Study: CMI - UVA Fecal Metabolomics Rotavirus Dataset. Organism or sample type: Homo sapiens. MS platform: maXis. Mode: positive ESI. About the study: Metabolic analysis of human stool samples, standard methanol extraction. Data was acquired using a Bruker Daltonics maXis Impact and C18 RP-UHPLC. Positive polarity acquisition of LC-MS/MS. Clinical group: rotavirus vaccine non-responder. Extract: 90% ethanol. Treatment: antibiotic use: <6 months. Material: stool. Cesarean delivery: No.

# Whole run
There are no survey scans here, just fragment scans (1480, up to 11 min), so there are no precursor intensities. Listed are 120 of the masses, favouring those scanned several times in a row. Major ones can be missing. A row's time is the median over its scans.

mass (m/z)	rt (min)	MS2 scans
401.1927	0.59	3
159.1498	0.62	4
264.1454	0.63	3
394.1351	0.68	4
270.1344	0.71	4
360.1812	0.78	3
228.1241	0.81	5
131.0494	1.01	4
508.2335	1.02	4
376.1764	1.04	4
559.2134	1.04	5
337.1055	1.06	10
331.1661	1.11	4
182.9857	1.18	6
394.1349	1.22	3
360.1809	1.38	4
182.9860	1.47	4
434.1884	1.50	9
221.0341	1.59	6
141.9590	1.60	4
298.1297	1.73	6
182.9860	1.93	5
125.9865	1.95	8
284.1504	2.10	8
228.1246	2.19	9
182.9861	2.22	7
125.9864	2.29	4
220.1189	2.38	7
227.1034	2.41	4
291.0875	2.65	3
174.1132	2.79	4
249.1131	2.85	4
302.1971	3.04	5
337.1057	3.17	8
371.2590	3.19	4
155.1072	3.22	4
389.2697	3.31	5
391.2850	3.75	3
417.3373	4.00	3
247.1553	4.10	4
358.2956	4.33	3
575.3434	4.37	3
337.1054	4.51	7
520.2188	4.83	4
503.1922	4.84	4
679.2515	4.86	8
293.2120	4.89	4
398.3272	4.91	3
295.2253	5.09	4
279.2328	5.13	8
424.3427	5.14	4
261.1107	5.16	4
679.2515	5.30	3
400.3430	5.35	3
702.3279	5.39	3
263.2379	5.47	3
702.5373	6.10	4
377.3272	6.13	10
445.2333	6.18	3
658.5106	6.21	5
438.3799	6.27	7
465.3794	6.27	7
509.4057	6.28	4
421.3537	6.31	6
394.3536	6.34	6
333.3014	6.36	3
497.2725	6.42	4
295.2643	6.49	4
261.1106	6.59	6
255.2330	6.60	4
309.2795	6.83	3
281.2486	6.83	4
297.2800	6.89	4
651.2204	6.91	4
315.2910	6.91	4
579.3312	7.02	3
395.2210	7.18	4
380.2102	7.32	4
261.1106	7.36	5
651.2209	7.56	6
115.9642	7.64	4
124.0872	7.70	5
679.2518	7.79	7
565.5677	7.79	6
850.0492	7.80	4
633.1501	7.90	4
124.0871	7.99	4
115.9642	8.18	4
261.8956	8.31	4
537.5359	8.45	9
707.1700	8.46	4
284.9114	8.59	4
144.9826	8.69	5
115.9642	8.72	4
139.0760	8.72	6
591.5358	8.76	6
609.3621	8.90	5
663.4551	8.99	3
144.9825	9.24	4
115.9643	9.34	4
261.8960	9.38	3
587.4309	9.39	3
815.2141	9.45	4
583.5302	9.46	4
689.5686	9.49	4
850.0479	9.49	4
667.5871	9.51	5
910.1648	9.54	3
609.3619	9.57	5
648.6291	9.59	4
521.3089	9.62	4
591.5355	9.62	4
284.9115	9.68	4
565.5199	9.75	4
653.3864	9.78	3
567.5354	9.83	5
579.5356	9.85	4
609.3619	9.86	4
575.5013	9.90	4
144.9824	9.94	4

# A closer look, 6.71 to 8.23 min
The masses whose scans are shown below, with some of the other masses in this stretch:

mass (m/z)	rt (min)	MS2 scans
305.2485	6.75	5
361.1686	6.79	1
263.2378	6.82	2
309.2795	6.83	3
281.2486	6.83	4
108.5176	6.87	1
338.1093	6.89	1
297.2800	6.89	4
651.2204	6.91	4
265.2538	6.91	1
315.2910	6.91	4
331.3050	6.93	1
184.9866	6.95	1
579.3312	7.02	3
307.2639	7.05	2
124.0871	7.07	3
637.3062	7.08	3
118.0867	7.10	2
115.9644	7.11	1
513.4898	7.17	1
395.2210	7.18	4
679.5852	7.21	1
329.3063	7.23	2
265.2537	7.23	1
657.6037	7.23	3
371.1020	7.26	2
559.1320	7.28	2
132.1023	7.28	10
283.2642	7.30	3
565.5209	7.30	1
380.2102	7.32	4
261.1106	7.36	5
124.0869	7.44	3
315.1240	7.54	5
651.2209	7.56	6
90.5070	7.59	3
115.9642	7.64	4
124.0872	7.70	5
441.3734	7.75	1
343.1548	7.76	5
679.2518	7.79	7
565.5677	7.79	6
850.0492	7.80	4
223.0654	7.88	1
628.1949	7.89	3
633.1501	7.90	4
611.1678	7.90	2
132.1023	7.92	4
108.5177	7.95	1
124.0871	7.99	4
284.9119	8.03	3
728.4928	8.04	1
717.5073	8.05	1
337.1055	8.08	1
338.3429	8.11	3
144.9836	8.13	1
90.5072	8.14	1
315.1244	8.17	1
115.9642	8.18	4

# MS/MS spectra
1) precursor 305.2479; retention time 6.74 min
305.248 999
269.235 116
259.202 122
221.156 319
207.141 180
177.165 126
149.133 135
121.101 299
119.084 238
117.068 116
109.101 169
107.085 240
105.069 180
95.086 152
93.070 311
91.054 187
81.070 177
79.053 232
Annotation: Composition C20H33O2+; not identified further. Estimated probability 0.99.
Fragment ions:
- 79.053 C6H7+
- 81.070 C6H9+
- 91.054 C7H7+
- 93.070 C7H9+
- 95.086 C7H11+
- 105.069 C8H9+
- 107.085 C8H11+
- 109.101 C8H13+
- 121.101 C9H13+
- 149.133 C11H17+
- 177.165 C13H21+
- 305.248 precursor

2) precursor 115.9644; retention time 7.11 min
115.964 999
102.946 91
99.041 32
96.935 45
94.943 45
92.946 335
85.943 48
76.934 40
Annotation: Likely inorganic or metal-containing ion. Estimated probability 0.80.

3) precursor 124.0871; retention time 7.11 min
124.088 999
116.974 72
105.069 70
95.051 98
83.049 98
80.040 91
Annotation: Best ion formula, uncertain: C6H10N3+.

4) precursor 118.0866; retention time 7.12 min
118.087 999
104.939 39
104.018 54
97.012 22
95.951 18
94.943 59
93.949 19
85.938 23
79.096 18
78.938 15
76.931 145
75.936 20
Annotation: Composition C5H12NO2+; not identified further. A better scan would help confirm this.

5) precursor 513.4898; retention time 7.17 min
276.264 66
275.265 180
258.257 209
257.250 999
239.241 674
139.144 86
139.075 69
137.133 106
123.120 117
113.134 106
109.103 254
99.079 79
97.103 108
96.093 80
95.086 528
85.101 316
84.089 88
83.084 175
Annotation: Best ion formula, uncertain: C32H65O4+. A better scan would help confirm this. Some main peaks are unassigned, so the spectrum may be mixed.

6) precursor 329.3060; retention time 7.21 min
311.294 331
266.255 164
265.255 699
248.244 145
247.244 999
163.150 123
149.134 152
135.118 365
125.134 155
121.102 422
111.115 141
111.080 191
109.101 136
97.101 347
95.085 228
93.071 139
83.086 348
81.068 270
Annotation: Composition C20H41O3+; not identified further. A better scan would help confirm this.

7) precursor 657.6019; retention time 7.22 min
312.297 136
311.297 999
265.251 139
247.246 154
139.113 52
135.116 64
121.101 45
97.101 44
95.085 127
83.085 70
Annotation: Fragments with one fitting formula: 135.116 C10H15+, 95.085 C7H11+.

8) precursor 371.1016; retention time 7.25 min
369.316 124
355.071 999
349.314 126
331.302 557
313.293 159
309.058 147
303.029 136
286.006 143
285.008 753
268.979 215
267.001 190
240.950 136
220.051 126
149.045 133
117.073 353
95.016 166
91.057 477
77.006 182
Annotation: Likely siloxane background ion. A better scan would help confirm this. Estimated probability 0.90.

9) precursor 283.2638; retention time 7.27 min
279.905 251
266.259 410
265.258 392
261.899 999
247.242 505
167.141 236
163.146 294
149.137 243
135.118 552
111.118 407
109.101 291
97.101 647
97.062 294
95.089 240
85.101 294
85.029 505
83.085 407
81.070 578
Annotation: Composition C18H35O2+; not identified further. Some main peaks are unassigned, so the spectrum may be mixed.

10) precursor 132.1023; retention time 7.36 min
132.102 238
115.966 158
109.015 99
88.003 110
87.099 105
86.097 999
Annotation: [M+H]+ of C6H13NO2; a weak lead is Leucine, CC(C)CC(N)C(=O)O or something close to it. Estimated probability 0.52. Likely class: Carboxylic acids and derivatives.
Fragment ions:
- 86.097 C5H12N+
- 132.102 precursor

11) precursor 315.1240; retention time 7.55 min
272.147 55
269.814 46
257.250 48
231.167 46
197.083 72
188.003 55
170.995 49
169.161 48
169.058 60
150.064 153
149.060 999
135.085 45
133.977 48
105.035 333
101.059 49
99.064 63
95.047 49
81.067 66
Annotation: Tentatively Diethylene glycol dibenzoate, O=C(OCCOCCOC(=O)c1ccccc1)c1ccccc1 (C18H18O5, [M+H]+). Estimated probability 0.51.
Fragment ions:
- 101.059 C5H9O2+
- 149.060 C9H9O2+
Chance of each structure for C18H18O5 [M+H]+:
- Diethylene glycol dibenzoate, O=C(OCCOCCOC(=O)c1ccccc1)c1ccccc1: 0.51
- none of these: 0.49

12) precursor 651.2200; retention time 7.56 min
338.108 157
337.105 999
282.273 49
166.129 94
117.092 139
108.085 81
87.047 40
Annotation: Best ion formula, uncertain: C36H36NaO10+. A better scan would help confirm this. Estimated probability 0.74.
Fragment ions:
- 117.092 C6H13O2+
- 337.105 C18H18NaO5+

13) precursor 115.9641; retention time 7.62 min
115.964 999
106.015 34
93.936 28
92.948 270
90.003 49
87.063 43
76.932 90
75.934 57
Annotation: Likely inorganic or metal-containing ion. Estimated probability 0.80.

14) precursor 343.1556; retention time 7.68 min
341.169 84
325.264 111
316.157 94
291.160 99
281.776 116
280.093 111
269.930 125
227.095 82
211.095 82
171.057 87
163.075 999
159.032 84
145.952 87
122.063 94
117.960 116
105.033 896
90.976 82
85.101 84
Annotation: [M+H]+ of C20H22O5; a weak lead is Di(propylene glycol) dibenzoate, CC(COCC(C)OC(=O)c1ccccc1)OC(=O)c1ccccc1 or something close to it. Estimated probability 0.58.
Fragment ions:
- 85.101 C6H13+
- 105.033 C7H5O+
- 163.075 C10H11O2+
Chance of each structure for C20H22O5 [M+H]+:
- Di(propylene glycol) dibenzoate, CC(COCC(C)OC(=O)c1ccccc1)OC(=O)c1ccccc1: 0.29
- 2-(2-benzoyloxypropoxy)propyl benzoate, CC(COC(=O)c1ccccc1)OCC(C)OC(=O)c1ccccc1: 0.24
- 3-(3-benzoyloxypropoxy)propyl benzoate, O=C(OCCCOCCCOC(=O)c1ccccc1)c1ccccc1: 0.16
- none of these: 0.31

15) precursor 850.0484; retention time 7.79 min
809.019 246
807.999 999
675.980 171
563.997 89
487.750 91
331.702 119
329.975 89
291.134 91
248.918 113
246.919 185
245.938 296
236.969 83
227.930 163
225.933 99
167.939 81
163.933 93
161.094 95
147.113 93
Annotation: Mass differences fit C3H6 to 807.999. Fragments with one fitting formula: 147.113 C6H15N2O2+.

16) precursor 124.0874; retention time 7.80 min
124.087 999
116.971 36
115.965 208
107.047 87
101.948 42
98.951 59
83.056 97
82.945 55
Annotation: Best ion formula, uncertain: C6H10N3+.

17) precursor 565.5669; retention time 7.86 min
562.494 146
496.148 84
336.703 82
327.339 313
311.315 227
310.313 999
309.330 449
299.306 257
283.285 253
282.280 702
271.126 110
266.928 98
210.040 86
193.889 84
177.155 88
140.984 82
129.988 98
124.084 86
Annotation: Composition C36H73N2O2+; not identified further. A better scan would help confirm this.

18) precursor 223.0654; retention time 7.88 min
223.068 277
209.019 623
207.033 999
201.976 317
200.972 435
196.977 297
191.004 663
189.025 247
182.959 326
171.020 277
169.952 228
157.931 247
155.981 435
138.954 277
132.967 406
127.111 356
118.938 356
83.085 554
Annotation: Fragments with one fitting formula: 83.085 C6H11+.

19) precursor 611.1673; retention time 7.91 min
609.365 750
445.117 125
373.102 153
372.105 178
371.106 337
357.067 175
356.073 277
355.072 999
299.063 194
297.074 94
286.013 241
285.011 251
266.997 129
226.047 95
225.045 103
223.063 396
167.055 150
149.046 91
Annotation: Likely siloxane background ion. Estimated probability 0.95.

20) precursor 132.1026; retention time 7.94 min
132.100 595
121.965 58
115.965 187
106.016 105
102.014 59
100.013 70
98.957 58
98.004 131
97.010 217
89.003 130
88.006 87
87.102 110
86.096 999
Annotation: Candidate ion formulas, none certain: C6H14NO2+, score 0.08. Mass differences fit CH2O2 to 86.096. Fragments with one fitting formula: 86.096 C5H12N+. Commonly read as 86.096 (leucine or isoleucine immonium), though other structures fit.

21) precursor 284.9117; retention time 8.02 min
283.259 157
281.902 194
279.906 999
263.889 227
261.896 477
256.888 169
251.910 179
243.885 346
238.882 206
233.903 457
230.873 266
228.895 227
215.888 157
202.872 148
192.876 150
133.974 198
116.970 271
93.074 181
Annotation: Likely inorganic or metal-containing ion. Estimated probability 0.65.

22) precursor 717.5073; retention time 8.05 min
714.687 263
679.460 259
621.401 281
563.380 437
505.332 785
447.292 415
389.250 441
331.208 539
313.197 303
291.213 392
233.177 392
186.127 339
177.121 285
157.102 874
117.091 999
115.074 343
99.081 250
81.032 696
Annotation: Fragments with one fitting formula: 157.102 C12H13+, 117.091 C6H13O2+, 99.081 C6H11O+.

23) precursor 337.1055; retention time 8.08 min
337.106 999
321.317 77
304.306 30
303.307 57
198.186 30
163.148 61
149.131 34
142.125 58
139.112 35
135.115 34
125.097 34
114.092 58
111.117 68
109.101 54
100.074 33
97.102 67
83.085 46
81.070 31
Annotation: Best ion formula, uncertain: C18H18NaO5+.

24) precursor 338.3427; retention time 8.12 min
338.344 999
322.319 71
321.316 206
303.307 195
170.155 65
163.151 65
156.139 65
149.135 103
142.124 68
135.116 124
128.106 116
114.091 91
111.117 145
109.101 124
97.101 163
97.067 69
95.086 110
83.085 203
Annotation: Mass differences fit NH3 to 321.316. Fragments with one fitting formula: 170.155 C10H20NO+, 135.116 C10H15+, 114.091 C6H12NO+, 111.117 C8H15+, 97.101 C7H13+.

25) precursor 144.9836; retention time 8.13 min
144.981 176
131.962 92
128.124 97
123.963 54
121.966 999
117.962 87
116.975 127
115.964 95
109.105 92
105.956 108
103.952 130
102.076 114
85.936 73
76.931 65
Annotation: Likely chromium adduct ion: CrC2H7NO3+. Estimated probability 0.86.

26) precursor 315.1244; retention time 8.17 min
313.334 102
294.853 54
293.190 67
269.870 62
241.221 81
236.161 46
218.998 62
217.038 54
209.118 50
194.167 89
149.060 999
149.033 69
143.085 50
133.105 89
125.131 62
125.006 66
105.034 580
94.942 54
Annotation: [M+H]+ of C18H18O5; probably Diethylene glycol dibenzoate, O=C(OCCOCCOC(=O)c1ccccc1)c1ccccc1 or a near isomer. Estimated probability 0.71.
Fragment ions:
- 105.034 C7H5O+
- 149.060 C9H9O2+
Chance of each structure for C18H18O5 [M+H]+:
- Diethylene glycol dibenzoate, O=C(OCCOCCOC(=O)c1ccccc1)c1ccccc1: 0.44
- none of these: 0.56

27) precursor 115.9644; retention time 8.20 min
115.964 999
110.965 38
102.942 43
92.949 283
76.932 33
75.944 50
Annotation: Likely inorganic or metal-containing ion. Estimated probability 0.65.

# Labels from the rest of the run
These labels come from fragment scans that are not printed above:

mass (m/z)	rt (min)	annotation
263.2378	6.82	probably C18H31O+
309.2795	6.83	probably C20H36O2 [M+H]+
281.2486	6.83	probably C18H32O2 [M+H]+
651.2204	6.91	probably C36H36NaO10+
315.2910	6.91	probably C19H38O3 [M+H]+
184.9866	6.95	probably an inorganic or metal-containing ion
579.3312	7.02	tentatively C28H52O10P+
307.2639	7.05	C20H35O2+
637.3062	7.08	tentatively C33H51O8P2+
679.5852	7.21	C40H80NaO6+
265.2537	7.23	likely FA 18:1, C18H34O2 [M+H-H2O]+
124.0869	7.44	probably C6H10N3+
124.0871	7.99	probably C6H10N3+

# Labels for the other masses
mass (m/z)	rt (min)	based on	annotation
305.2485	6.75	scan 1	C20H33O2+
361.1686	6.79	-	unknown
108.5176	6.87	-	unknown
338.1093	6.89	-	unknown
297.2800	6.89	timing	probably [M+H-H2O]+ of the molecule that gives 315.2910 (C19H38O3)
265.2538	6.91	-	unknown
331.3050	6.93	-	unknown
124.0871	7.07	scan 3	tentatively C6H10N3+
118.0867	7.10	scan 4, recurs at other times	probably C5H12NO2+ (perhaps background, or a peak's tail)
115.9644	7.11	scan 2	probably an inorganic or metal-containing ion
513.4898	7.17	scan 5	tentatively C32H65O4+ (the spectrum may be mixed)
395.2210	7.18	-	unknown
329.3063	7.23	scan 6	probably C20H41O3+
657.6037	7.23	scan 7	unknown
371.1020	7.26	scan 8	probably a siloxane background ion
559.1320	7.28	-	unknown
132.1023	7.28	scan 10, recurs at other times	tentatively Leucine or an isomer, C6H13NO2 [M+H]+ (perhaps background, or a peak's tail)
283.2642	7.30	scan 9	probably C18H35O2+ (the spectrum may be mixed)
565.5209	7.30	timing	probably [2M+H]+ of the molecule that gives 265.2537 (likely FA 18:1)
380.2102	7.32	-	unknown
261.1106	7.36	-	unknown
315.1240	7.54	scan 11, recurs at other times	tentatively Diethylene glycol dibenzoate, C18H18O5 [M+H]+, usually a lab contaminant (perhaps background, or a peak's tail)
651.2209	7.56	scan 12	tentatively C36H36NaO10+
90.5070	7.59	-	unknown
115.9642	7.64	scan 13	probably an inorganic or metal-containing ion
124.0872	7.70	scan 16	tentatively C6H10N3+
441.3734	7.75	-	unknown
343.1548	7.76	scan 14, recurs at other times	tentatively Di(propylene glycol) dibenzoate or an isomer, C20H22O5 [M+H]+, usually a lab contaminant (perhaps background, or a peak's tail)
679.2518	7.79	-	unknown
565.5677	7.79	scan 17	probably C36H73N2O2+
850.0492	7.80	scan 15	unknown
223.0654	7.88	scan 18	unknown
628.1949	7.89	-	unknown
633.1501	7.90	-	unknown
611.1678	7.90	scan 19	probably a siloxane background ion
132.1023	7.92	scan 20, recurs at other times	unknown (perhaps background, or a peak's tail)
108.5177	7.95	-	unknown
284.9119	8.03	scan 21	probably an inorganic or metal-containing ion
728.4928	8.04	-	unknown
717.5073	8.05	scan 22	unknown
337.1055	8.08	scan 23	tentatively C18H18NaO5+
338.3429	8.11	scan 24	unknown
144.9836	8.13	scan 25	probably a chromium adduct ion
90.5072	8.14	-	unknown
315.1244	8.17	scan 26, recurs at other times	likely Diethylene glycol dibenzoate or an isomer, C18H18O5 [M+H]+, usually a lab contaminant (perhaps background, or a peak's tail)
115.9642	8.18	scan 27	probably an inorganic or metal-containing ion

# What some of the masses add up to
- At 6.91 min, 2 masses probably come from one molecule, C19H38O3: 315.2910 [M+H]+ and 297.2800 [M+H-H2O]+.
- At 7.23 min, 2 masses probably come from one molecule, likely FA 18:1 (C18H34O2): 265.2537 [M+H-H2O]+ and 565.5209 [2M+H]+.